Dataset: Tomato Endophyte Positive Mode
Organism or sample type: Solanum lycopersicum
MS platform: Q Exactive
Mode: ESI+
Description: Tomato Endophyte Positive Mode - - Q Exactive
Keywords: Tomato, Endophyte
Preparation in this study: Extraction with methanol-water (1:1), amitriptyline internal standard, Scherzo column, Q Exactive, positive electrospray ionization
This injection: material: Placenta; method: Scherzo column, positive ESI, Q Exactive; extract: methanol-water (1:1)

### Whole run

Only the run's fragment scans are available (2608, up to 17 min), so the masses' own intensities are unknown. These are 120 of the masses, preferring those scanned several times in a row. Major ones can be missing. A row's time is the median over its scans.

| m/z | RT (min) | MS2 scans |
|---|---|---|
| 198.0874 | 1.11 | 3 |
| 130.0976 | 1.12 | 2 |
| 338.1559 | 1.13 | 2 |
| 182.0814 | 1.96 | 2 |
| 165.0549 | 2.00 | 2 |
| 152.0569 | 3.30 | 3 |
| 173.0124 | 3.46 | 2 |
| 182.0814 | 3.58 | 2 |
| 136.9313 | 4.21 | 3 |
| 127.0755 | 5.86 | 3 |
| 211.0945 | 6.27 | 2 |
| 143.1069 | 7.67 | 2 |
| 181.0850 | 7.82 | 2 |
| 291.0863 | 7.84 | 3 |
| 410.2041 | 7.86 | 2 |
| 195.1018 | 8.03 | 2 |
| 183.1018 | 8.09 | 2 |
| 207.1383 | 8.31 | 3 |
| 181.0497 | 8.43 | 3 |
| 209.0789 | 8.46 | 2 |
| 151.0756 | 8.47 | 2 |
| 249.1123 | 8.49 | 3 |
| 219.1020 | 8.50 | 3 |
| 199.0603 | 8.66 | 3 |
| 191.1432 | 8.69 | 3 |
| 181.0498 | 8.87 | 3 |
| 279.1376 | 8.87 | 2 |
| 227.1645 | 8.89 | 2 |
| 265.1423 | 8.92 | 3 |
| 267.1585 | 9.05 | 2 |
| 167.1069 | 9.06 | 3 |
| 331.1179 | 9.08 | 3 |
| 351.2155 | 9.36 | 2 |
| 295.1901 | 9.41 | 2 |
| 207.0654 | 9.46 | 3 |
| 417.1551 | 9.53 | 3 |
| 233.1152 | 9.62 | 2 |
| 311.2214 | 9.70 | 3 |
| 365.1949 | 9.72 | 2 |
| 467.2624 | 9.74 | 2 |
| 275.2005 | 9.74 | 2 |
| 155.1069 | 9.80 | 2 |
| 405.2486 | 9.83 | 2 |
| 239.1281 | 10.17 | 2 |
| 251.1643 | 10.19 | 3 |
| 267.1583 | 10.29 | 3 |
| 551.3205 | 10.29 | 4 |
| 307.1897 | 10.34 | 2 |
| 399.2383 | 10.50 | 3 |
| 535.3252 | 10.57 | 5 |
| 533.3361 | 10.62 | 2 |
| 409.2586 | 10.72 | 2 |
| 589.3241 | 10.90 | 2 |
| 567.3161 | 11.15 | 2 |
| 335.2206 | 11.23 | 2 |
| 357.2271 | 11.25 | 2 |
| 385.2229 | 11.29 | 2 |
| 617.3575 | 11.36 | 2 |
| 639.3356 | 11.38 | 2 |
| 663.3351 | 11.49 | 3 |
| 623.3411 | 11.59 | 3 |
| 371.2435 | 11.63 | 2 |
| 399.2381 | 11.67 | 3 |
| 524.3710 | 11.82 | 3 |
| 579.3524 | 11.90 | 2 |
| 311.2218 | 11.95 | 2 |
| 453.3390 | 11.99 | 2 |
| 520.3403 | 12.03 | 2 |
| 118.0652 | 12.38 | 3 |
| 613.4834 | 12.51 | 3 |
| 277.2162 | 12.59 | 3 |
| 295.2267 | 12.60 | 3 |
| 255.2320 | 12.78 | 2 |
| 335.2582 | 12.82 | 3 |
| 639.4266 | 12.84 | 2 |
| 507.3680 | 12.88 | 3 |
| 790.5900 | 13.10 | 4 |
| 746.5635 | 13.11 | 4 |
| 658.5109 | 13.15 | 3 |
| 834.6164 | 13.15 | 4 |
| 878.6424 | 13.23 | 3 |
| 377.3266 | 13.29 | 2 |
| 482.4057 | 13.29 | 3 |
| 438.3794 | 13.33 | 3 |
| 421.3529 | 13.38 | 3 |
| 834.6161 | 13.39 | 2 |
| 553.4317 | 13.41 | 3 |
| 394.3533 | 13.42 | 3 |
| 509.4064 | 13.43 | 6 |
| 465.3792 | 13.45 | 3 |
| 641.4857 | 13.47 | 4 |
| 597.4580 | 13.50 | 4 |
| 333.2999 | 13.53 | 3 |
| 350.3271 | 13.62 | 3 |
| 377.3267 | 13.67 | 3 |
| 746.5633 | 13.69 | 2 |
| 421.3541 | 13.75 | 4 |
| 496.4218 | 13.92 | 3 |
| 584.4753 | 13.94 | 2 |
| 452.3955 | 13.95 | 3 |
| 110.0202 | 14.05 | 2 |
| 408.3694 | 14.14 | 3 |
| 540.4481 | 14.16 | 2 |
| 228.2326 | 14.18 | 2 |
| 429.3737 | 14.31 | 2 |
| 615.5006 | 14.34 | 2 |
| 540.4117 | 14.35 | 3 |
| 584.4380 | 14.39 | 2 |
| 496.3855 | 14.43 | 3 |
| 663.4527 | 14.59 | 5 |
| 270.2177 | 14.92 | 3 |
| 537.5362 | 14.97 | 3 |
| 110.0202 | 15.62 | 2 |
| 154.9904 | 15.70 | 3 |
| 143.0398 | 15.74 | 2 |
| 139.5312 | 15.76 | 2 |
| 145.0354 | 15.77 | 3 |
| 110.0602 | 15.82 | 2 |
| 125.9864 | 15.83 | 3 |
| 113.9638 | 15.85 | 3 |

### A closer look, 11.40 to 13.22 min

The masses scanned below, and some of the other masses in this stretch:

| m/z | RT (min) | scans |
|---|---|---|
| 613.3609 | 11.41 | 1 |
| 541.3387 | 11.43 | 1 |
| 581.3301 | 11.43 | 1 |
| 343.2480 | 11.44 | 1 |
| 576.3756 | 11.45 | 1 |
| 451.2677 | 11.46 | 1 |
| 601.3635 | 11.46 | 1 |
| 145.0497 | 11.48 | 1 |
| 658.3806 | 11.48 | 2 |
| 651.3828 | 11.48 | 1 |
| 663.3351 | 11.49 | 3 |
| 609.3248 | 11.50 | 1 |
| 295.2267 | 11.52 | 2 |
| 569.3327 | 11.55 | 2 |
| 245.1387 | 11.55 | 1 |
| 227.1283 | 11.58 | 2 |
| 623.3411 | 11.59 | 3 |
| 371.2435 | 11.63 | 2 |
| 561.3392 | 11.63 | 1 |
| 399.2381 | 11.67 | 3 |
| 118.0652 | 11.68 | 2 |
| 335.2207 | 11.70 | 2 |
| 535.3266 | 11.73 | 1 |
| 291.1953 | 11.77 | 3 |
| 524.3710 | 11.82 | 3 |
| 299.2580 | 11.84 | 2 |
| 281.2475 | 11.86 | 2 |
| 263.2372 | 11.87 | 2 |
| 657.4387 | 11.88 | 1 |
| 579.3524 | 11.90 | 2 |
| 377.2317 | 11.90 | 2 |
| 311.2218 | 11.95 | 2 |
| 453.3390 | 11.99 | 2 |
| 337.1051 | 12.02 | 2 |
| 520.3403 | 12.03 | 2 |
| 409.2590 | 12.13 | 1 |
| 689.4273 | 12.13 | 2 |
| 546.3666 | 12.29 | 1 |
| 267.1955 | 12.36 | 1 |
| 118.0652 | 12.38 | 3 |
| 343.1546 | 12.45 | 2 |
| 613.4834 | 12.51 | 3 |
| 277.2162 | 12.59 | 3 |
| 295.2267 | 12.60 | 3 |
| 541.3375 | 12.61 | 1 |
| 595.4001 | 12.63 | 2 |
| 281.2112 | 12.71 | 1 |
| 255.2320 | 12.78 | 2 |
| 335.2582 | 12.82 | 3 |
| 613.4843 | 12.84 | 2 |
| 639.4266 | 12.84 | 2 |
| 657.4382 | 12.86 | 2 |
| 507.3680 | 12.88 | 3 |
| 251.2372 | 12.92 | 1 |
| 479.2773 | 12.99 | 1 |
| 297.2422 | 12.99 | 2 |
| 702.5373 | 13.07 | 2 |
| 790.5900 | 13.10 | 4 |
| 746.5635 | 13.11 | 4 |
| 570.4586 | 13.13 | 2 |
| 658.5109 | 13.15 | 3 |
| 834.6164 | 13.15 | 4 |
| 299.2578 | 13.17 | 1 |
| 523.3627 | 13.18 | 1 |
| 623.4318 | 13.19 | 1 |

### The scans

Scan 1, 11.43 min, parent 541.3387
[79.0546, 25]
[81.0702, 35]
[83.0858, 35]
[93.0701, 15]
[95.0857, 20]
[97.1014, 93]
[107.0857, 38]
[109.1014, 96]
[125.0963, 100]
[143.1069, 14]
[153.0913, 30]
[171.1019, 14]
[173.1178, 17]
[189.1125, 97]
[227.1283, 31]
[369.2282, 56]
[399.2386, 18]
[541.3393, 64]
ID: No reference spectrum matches. Ranked ion formulas (unconfirmed): C29H49O9+ 0.73; C30H45N4O5+ 0.12; C30H53O4S2+ 0.09. Under C29H49O9+: assigned product ions: 399.2386 C21H35O7+, 369.2282 C20H33O6+, 227.1283 C12H19O4+, 189.1125 C9H17O4+, 173.1178 C9H17O3+, 171.1019 C9H15O3+, 153.0913 C9H13O2+, 143.1069 C8H15O2+, 125.0963 C8H13O+, 109.1014 C8H13+, 107.0857 C8H11+, 97.1014 C7H13+, 95.0857 C7H11+, 93.0701 C7H9+, 83.0858 C6H11+, 81.0702 C6H9+, 79.0546 C6H7+.

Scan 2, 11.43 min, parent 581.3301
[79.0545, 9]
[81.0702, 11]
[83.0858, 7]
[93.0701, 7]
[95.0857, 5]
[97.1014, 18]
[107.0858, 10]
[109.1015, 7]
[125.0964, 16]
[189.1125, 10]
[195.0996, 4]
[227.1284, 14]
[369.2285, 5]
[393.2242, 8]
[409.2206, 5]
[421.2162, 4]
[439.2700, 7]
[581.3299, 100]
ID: Tentative composition C29H50NaO10+.
Assigned peaks:
- 581.3299: C29H50NaO10+ (precursor)
- 439.2700: C24H39O7+
- 409.2206: C20H34NaO7+
- 393.2242: C20H34NaO6+
- 369.2285: C20H33O6+
- 227.1284: C12H19O4+
- 195.0996: C9H16NaO3+
- 189.1125: C9H17O4+
- 125.0964: C8H13O+
- 109.1015: C8H13+
- 107.0858: C8H11+
- 97.1014: C7H13+
- 95.0857: C7H11+
- 93.0701: C7H9+
- 83.0858: C6H11+
- 81.0702: C6H9+
- 79.0545: C6H7+

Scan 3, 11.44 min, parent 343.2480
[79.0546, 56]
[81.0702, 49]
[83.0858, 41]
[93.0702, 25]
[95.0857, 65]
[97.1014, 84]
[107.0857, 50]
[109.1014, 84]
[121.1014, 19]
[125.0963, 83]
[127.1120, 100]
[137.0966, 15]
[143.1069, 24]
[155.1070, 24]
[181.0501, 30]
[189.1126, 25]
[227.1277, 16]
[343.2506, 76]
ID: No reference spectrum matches. Ranked ion formulas (unconfirmed): C19H35O5+ 0.90. If right, neutral C19H34O5, [M+H]+. Under C19H35O5+: fragments: 227.1277 C12H19O4+, 189.1126 C9H17O4+, 155.1070 C9H15O2+, 143.1069 C8H15O2+, 137.0966 C9H13O+, 127.1120 C8H15O+, 125.0963 C8H13O+, 121.1014 C9H13+, 109.1014 C8H13+, 107.0857 C8H11+, 97.1014 C7H13+, 95.0857 C7H11+, 93.0702 C7H9+, 83.0858 C6H11+, 81.0702 C6H9+, 79.0546 C6H7+.

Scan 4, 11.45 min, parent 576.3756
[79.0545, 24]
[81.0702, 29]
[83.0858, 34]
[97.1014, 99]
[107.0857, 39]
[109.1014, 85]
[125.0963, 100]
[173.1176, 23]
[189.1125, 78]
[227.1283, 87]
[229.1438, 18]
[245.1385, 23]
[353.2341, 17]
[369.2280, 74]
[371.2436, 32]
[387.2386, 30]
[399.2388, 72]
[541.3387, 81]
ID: Tentative composition C29H54NO10+.
Assigned peaks:
- 541.3387: C29H49O9+ (loss of H2O + NH3)
- 399.2388: C21H35O7+
- 387.2386: C20H35O7+
- 371.2436: C20H35O6+
- 369.2280: C20H33O6+
- 353.2341: C20H33O5+
- 245.1385: C12H21O5+
- 229.1438: C12H21O4+
- 227.1283: C12H19O4+
- 189.1125: C9H17O4+
- 173.1176: C9H17O3+
- 125.0963: C8H13O+
- 109.1014: C8H13+
- 107.0857: C8H11+
- 97.1014: C7H13+
- 83.0858: C6H11+
- 81.0702: C6H9+
- 79.0545: C6H7+

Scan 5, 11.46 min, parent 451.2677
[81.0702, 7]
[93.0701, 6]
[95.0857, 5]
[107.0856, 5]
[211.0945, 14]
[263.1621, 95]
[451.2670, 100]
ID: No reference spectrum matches. Ranked ion formulas (unconfirmed): C23H40NaO7+ 0.36. Small ions: 107.0856 C8H11+, 93.0701 C7H9+, 81.0702 C6H9+.

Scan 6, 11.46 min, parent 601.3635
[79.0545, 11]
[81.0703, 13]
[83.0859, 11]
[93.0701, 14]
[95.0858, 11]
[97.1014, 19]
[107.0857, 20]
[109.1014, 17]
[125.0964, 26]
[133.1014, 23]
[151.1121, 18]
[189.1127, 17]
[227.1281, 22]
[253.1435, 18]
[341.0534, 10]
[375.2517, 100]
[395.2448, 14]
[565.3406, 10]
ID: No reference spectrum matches. No confident formula. Small ions: 151.1121 C10H15O+, 133.1014 C10H13+, 125.0964 C8H13O+, 109.1014 C8H13+, 107.0857 C8H11+, 97.1014 C7H13+, 95.0858 C7H11+, 93.0701 C7H9+, 83.0859 C6H11+, 81.0703 C6H9+, 79.0545 C6H7+.

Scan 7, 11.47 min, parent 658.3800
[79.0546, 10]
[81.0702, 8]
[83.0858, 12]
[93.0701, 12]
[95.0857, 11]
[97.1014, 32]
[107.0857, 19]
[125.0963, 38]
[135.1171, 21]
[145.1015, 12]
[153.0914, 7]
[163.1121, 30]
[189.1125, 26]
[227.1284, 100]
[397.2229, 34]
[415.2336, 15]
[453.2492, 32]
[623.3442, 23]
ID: Tentative composition C33H56NO12+. This ion alone may not settle the call. Estimated probability 0.51.
Assigned peaks:
- 623.3442: C33H51O11+ (loss of H2O + NH3)
- 453.2492: C24H37O8+
- 415.2336: C21H35O8+
- 397.2229: C21H33O7+
- 227.1284: C12H19O4+
- 189.1125: C9H17O4+
- 163.1121: C11H15O+
- 153.0914: C9H13O2+
- 145.1015: C11H13+
- 135.1171: C10H15+
- 125.0963: C8H13O+
- 107.0857: C8H11+
- 97.1014: C7H13+
- 95.0857: C7H11+
- 93.0701: C7H9+
- 83.0858: C6H11+
- 81.0702: C6H9+
- 79.0546: C6H7+

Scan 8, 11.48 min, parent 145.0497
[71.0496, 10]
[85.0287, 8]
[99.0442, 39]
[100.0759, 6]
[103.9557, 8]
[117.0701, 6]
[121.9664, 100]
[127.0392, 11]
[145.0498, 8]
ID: The ion is C6H9O4+. Much of the strong signal is not assigned to this ion.

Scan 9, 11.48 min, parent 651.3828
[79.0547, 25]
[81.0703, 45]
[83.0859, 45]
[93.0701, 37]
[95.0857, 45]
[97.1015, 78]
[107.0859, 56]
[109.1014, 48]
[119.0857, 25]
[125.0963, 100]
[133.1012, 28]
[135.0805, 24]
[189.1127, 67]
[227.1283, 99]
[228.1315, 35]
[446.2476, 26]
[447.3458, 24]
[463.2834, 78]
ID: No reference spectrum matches. No confident formula. Small ions: 135.0805 C9H11O+, 133.1012 C10H13+, 125.0963 C8H13O+, 119.0857 C9H11+, 109.1014 C8H13+, 107.0859 C8H11+, 97.1015 C7H13+, 95.0857 C7H11+, 93.0701 C7H9+, 83.0859 C6H11+, 81.0703 C6H9+, 79.0547 C6H7+.

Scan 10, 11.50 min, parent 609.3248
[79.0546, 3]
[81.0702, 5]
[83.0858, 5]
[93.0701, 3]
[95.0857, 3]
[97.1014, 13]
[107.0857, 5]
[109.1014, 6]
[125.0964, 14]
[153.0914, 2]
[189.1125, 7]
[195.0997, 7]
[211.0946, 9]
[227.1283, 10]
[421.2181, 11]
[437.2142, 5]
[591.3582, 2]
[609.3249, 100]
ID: Tentative composition C30H50NaO11+.
Assigned peaks:
- 609.3249: C30H50NaO11+ (precursor)
- 437.2142: C21H34NaO8+
- 227.1283: C12H19O4+
- 211.0946: C9H16NaO4+
- 195.0997: C9H16NaO3+
- 189.1125: C9H17O4+
- 153.0914: C9H13O2+
- 125.0964: C8H13O+
- 109.1014: C8H13+
- 107.0857: C8H11+
- 97.1014: C7H13+
- 95.0857: C7H11+
- 93.0701: C7H9+
- 83.0858: C6H11+
- 81.0702: C6H9+
- 79.0546: C6H7+

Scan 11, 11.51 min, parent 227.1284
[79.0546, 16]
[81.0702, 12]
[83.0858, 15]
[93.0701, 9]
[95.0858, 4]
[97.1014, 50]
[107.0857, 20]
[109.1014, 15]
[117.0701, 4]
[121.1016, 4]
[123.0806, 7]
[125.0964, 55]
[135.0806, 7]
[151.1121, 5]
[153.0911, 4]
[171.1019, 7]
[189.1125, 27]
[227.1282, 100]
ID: The ion is C12H19O4+. Possibly formed in the source. Estimated probability 1.00.
Assigned peaks:
- 227.1282: C12H19O4+ (precursor)
- 189.1125: C9H17O4+ (loss of C3H2)
- 171.1019: C9H15O3+ (loss of C3H4O)
- 153.0911: C9H13O2+ (loss of C3H6O2)
- 151.1121: C10H15O+ (loss of C2H4O3)
- 135.0806: C9H11O+ (loss of C3H8O3)
- 125.0964: C8H13O+
- 123.0806: C8H11O+
- 121.1016: C9H13+
- 117.0701: C9H9+
- 109.1014: C8H13+
- 107.0857: C8H11+
- 97.1014: C7H13+
- 95.0858: C7H11+
- 93.0701: C7H9+
- 83.0858: C6H11+
- 81.0702: C6H9+
- 79.0546: C6H7+

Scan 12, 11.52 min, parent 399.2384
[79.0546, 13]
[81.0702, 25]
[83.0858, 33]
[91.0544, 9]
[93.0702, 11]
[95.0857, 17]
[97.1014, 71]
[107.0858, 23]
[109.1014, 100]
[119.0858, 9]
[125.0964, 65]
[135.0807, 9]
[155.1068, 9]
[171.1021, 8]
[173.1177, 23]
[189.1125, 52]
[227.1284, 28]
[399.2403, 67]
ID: The ion is C21H35O7+. Possibly formed in the source. Estimated probability 0.94.
Assigned peaks:
- 399.2403: C21H35O7+ (precursor)
- 227.1284: C12H19O4+
- 189.1125: C9H17O4+
- 173.1177: C9H17O3+
- 171.1021: C9H15O3+
- 155.1068: C9H15O2+
- 135.0807: C9H11O+
- 125.0964: C8H13O+
- 119.0858: C9H11+
- 109.1014: C8H13+
- 107.0858: C8H11+
- 97.1014: C7H13+
- 95.0857: C7H11+
- 93.0702: C7H9+
- 91.0544: C7H7+
- 83.0858: C6H11+
- 81.0702: C6H9+
- 79.0546: C6H7+

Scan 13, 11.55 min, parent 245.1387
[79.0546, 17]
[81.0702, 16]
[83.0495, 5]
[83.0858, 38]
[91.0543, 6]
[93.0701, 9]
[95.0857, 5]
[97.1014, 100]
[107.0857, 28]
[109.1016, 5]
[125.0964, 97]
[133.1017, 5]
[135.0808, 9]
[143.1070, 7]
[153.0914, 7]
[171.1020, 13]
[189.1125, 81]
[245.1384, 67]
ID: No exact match. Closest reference: Diethyl 2-methyl-3-oxosuccinate, CCOC(=O)C(=O)C(C)C(=O)OCC ([M+H]+ 203.0914), shifted by +42.0470 (+C3H6). That gives C12H20O5 ([M+H]+). Treat the relationship as a lead only.
Assigned peaks:
- 245.1384: C12H21O5+ (precursor)
- 189.1125: C9H17O4+ (loss of C3H4O)
- 171.1020: C9H15O3+ (loss of C3H6O2)
- 153.0914: C9H13O2+ (loss of C3H8O3)
- 135.0808: C9H11O+
- 125.0964: C8H13O+
- 109.1016: C8H13+
- 107.0857: C8H11+
- 97.1014: C7H13+
- 93.0701: C7H9+
- 83.0858: C6H11+
- 81.0702: C6H9+
- 79.0546: C6H7+

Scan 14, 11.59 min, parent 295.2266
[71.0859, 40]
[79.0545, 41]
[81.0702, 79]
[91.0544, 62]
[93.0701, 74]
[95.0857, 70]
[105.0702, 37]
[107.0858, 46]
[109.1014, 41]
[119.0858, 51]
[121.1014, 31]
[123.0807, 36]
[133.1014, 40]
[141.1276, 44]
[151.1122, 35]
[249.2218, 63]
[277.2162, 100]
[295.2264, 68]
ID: The ion is C18H31O3+. Estimated probability 1.00.
Assigned peaks:
- 295.2264: C18H31O3+ (precursor)
- 277.2162: C18H29O2+ (loss of H2O)
- 249.2218: C17H29O+ (loss of CH2O2)
- 151.1122: C10H15O+
- 141.1276: C9H17O+
- 133.1014: C10H13+
- 123.0807: C8H11O+
- 121.1014: C9H13+
- 119.0858: C9H11+
- 109.1014: C8H13+
- 107.0858: C8H11+
- 105.0702: C8H9+
- 95.0857: C7H11+
- 93.0701: C7H9+
- 91.0544: C7H7+
- 81.0702: C6H9+
- 79.0545: C6H7+
- 71.0859: C5H11+

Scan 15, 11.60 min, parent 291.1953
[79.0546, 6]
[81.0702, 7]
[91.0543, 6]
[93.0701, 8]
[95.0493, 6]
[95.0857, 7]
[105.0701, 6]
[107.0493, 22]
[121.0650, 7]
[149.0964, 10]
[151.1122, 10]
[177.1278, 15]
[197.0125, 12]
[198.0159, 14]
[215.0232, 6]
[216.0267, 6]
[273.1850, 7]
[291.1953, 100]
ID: The ion is C18H27O3+. Estimated probability 0.94.
Assigned peaks:
- 291.1953: C18H27O3+ (precursor)
- 273.1850: C18H25O2+ (loss of H2O)
- 177.1278: C12H17O+
- 151.1122: C10H15O+
- 149.0964: C10H13O+
- 121.0650: C8H9O+
- 107.0493: C7H7O+
- 105.0701: C8H9+
- 95.0857: C7H11+
- 95.0493: C6H7O+
- 93.0701: C7H9+
- 91.0543: C7H7+
- 81.0702: C6H9+
- 79.0546: C6H7+

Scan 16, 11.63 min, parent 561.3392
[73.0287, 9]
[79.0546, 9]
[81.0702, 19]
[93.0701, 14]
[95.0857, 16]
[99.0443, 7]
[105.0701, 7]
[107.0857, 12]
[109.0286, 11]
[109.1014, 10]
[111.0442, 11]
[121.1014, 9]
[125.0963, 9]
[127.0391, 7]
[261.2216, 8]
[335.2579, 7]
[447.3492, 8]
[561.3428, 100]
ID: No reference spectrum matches. Ranked ion formulas (unconfirmed): C27H49N2O10+ 0.48. Small ions: 127.0391 C6H7O3+, 125.0963 C8H13O+, 121.1014 C9H13+, 111.0442 C6H7O2+, 109.1014 C8H13+, 109.0286 C6H5O2+, 107.0857 C8H11+, 105.0701 C8H9+, 99.0443 C5H7O2+, 95.0857 C7H11+, 93.0701 C7H9+, 81.0702 C6H9+, 79.0546 C6H7+, 73.0287 C3H5O2+.

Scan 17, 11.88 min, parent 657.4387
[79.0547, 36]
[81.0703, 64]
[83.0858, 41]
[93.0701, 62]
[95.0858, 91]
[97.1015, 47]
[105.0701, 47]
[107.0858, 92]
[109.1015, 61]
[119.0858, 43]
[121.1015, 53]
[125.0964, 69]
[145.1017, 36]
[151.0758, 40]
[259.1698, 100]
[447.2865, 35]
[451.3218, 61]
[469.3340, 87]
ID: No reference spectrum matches. Ranked ion formulas (unconfirmed): C39H61O8+ 0.32. Small ions: 145.1017 C11H13+, 125.0964 C8H13O+, 121.1015 C9H13+, 119.0858 C9H11+, 109.1015 C8H13+, 107.0858 C8H11+, 105.0701 C8H9+, 97.1015 C7H13+, 95.0858 C7H11+, 93.0701 C7H9+, 83.0858 C6H11+, 81.0703 C6H9+, 79.0547 C6H7+.

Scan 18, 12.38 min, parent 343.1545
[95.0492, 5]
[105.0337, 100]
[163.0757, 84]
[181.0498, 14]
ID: The ion is C20H23O5+. Estimated probability 1.00. Class: Benzene and substituted derivatives.
Assigned peaks:
- 181.0498: C9H9O4+
- 163.0757: C10H11O2+
- 105.0337: C7H5O+
- 95.0492: C6H7O+

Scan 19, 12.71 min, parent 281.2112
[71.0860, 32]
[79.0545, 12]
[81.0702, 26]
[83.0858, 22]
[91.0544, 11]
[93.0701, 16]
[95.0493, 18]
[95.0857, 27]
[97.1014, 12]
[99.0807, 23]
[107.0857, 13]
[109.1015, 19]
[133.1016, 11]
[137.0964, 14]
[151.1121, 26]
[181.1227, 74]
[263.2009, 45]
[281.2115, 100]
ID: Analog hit: FA 18:3;O2 | [M+H-H2O]+ | delta -12.0000 | -C. That gives C17H29O3+. The scaffold is a hypothesis.
Assigned peaks:
- 281.2115: C17H29O3+ (precursor)
- 263.2009: C17H27O2+ (loss of H2O)
- 151.1121: C10H15O+
- 137.0964: C9H13O+
- 133.1016: C10H13+
- 109.1015: C8H13+
- 107.0857: C8H11+
- 99.0807: C6H11O+
- 97.1014: C7H13+
- 95.0857: C7H11+
- 95.0493: C6H7O+
- 93.0701: C7H9+
- 91.0544: C7H7+
- 83.0858: C6H11+
- 81.0702: C6H9+
- 79.0545: C6H7+
- 71.0860: C5H11+

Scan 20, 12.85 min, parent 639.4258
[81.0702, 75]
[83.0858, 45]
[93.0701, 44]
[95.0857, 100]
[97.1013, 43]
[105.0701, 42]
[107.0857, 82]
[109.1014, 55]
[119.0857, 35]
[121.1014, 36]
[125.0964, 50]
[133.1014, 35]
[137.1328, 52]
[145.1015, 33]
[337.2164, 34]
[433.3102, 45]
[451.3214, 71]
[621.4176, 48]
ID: The ion is best explained as C39H59O7+.
Assigned peaks:
- 621.4176: C39H57O6+ (loss of H2O)
- 451.3214: C30H43O3+
- 433.3102: C30H41O2+
- 337.2164: C23H29O2+
- 145.1015: C11H13+
- 137.1328: C10H17+
- 133.1014: C10H13+
- 125.0964: C8H13O+
- 121.1014: C9H13+
- 119.0857: C9H11+
- 109.1014: C8H13+
- 107.0857: C8H11+
- 105.0701: C8H9+
- 97.1013: C7H13+
- 95.0857: C7H11+
- 93.0701: C7H9+
- 83.0858: C6H11+
- 81.0702: C6H9+

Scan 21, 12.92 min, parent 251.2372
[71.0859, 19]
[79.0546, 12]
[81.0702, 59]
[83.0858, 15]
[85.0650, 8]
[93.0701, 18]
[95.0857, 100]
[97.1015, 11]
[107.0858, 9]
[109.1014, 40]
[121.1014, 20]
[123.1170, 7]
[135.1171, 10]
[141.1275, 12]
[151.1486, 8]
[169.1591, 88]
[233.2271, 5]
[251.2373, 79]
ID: The ion is C17H31O+. Estimated probability 0.99.
Assigned peaks:
- 251.2373: C17H31O+ (precursor)
- 233.2271: C17H29+ (loss of H2O)
- 169.1591: C11H21O+ (loss of C6H10)
- 151.1486: C11H19+
- 141.1275: C9H17O+
- 135.1171: C10H15+
- 123.1170: C9H15+
- 121.1014: C9H13+
- 109.1014: C8H13+
- 107.0858: C8H11+
- 97.1015: C7H13+
- 95.0857: C7H11+
- 93.0701: C7H9+
- 85.0650: C5H9O+
- 83.0858: C6H11+
- 81.0702: C6H9+
- 79.0546: C6H7+
- 71.0859: C5H11+

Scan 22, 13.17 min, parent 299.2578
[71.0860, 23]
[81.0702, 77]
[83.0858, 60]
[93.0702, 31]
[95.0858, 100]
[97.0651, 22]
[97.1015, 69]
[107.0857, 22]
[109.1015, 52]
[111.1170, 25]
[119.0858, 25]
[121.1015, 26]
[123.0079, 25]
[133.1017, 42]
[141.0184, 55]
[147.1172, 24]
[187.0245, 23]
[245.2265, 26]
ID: The ion is C18H35O3+. Estimated probability 1.00.
Assigned peaks:
- 245.2265: C18H29+ (loss of 3 H2O)
- 147.1172: C11H15+
- 133.1017: C10H13+
- 121.1015: C9H13+
- 119.0858: C9H11+
- 111.1170: C8H15+
- 109.1015: C8H13+
- 107.0857: C8H11+
- 97.1015: C7H13+
- 97.0651: C6H9O+
- 95.0858: C7H11+
- 93.0702: C7H9+
- 83.0858: C6H11+
- 81.0702: C6H9+
- 71.0860: C5H11+

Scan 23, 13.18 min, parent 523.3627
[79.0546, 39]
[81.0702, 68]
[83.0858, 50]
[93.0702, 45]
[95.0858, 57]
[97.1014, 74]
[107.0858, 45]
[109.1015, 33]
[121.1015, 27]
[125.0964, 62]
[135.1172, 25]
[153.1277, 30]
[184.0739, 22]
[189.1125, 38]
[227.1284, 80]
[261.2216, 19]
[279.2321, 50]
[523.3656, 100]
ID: Formula only (level 4): ion C30H51O7+; adduct uncertain.
Assigned peaks:
- 523.3656: C30H51O7+ (precursor)
- 279.2321: C18H31O2+
- 261.2216: C18H29O+
- 227.1284: C12H19O4+
- 189.1125: C9H17O4+
- 153.1277: C10H17O+
- 135.1172: C10H15+
- 125.0964: C8H13O+
- 121.1015: C9H13+
- 109.1015: C8H13+
- 107.0858: C8H11+
- 97.1014: C7H13+
- 95.0858: C7H11+
- 93.0702: C7H9+
- 83.0858: C6H11+
- 81.0702: C6H9+
- 79.0546: C6H7+

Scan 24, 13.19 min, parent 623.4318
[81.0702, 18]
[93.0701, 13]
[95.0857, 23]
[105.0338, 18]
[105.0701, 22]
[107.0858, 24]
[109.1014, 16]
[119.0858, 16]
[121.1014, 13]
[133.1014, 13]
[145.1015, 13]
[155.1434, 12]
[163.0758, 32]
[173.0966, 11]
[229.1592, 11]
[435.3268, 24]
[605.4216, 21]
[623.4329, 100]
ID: The ion is C39H59O6+. Estimated probability 0.96.
Assigned peaks:
- 623.4329: C39H59O6+ (precursor)
- 605.4216: C39H57O5+ (loss of H2O)
- 435.3268: C30H43O2+
- 229.1592: C16H21O+
- 173.0966: C12H13O+
- 163.0758: C10H11O2+
- 155.1434: C10H19O+
- 145.1015: C11H13+
- 133.1014: C10H13+
- 121.1014: C9H13+
- 119.0858: C9H11+
- 109.1014: C8H13+
- 107.0858: C8H11+
- 105.0701: C8H9+
- 105.0338: C7H5O+
- 95.0857: C7H11+
- 93.0701: C7H9+
- 81.0702: C6H9+

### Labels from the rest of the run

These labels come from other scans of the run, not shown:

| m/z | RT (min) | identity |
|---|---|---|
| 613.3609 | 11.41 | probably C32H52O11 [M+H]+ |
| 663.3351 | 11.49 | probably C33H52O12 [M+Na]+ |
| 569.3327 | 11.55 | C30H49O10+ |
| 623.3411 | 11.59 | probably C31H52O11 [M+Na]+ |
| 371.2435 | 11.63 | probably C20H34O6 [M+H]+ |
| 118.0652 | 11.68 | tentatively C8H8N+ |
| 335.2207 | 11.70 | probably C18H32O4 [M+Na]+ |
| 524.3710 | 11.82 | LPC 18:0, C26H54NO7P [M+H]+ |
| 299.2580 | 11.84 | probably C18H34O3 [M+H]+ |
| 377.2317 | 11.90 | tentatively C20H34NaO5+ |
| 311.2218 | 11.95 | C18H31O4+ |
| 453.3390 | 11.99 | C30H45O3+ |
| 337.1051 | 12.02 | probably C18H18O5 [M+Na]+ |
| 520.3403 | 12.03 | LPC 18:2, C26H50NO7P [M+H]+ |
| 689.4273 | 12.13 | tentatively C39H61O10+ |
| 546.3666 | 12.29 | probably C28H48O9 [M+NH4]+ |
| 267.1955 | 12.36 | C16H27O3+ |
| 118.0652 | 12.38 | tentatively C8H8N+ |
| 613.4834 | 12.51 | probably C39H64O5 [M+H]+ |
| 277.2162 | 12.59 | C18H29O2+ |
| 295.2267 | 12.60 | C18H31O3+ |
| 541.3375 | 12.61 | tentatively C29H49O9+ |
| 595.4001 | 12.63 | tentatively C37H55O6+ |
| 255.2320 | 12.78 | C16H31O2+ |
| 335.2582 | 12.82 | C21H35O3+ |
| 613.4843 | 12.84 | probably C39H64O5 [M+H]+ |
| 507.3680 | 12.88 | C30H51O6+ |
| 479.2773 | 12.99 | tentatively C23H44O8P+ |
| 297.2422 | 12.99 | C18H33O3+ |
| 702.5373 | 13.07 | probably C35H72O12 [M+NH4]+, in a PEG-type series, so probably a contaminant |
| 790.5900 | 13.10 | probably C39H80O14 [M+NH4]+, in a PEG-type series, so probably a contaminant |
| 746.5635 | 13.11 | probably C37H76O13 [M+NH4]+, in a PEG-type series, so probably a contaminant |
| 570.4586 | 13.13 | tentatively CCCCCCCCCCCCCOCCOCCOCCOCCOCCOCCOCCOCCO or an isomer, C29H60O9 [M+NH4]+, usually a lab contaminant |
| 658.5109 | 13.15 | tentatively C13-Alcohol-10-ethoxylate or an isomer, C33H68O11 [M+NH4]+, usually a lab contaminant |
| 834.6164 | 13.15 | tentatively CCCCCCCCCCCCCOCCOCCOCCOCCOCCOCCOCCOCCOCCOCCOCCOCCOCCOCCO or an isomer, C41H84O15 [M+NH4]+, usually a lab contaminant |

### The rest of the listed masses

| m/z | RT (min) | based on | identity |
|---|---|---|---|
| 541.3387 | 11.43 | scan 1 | not assigned |
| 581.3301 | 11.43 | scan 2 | tentatively C29H50NaO10+ |
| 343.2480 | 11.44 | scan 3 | not assigned |
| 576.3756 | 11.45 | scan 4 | tentatively C29H54NO10+ |
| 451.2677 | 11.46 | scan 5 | not assigned |
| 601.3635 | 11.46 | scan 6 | not assigned |
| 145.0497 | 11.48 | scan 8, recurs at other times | probably C6H9O4+ (the spectrum may be mixed) (perhaps background, or a peak's tail) |
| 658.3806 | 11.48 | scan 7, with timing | probably [M+NH4]+ of the molecule that gives 663.3351 (C33H52O12) |
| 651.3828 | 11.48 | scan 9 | not assigned |
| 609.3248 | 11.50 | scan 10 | tentatively C30H50NaO11+ |
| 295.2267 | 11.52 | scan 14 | C18H31O3+ |
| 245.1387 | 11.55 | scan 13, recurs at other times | probably C12H20O5 [M+H]+ (perhaps background, or a peak's tail) |
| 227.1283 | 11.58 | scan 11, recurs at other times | C12H19O4+ (perhaps background, or a peak's tail) |
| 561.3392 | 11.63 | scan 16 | not assigned |
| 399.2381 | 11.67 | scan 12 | C21H35O7+ |
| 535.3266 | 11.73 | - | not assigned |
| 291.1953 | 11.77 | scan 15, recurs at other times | C18H27O3+ (perhaps background, or a peak's tail) |
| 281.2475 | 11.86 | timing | probably [M+H-H2O]+ of the molecule that gives 299.2580 (C18H34O3) |
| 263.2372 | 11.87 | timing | probably [M+H-2H2O]+ of the molecule that gives 299.2580 (C18H34O3) |
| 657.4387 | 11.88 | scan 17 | not assigned |
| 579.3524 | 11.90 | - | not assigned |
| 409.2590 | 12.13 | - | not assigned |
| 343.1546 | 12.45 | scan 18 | C20H23O5+ |
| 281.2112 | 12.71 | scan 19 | C17H29O3+ |
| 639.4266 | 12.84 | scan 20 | C39H59O7+ |
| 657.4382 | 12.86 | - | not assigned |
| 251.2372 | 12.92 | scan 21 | C17H31O+ |
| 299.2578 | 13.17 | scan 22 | C18H35O3+ |
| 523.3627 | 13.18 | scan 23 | C30H51O7+ |
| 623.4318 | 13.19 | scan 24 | C39H59O6+ |

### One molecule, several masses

- At 11.49 min, 2 masses probably come from one molecule, C33H52O12: 663.3351 [M+Na]+ and 658.3806 [M+NH4]+.
- At 11.84 min, 3 masses probably come from one molecule, C18H34O3: 299.2580 [M+H]+, 281.2475 [M+H-H2O]+ and 263.2372 [M+H-2H2O]+.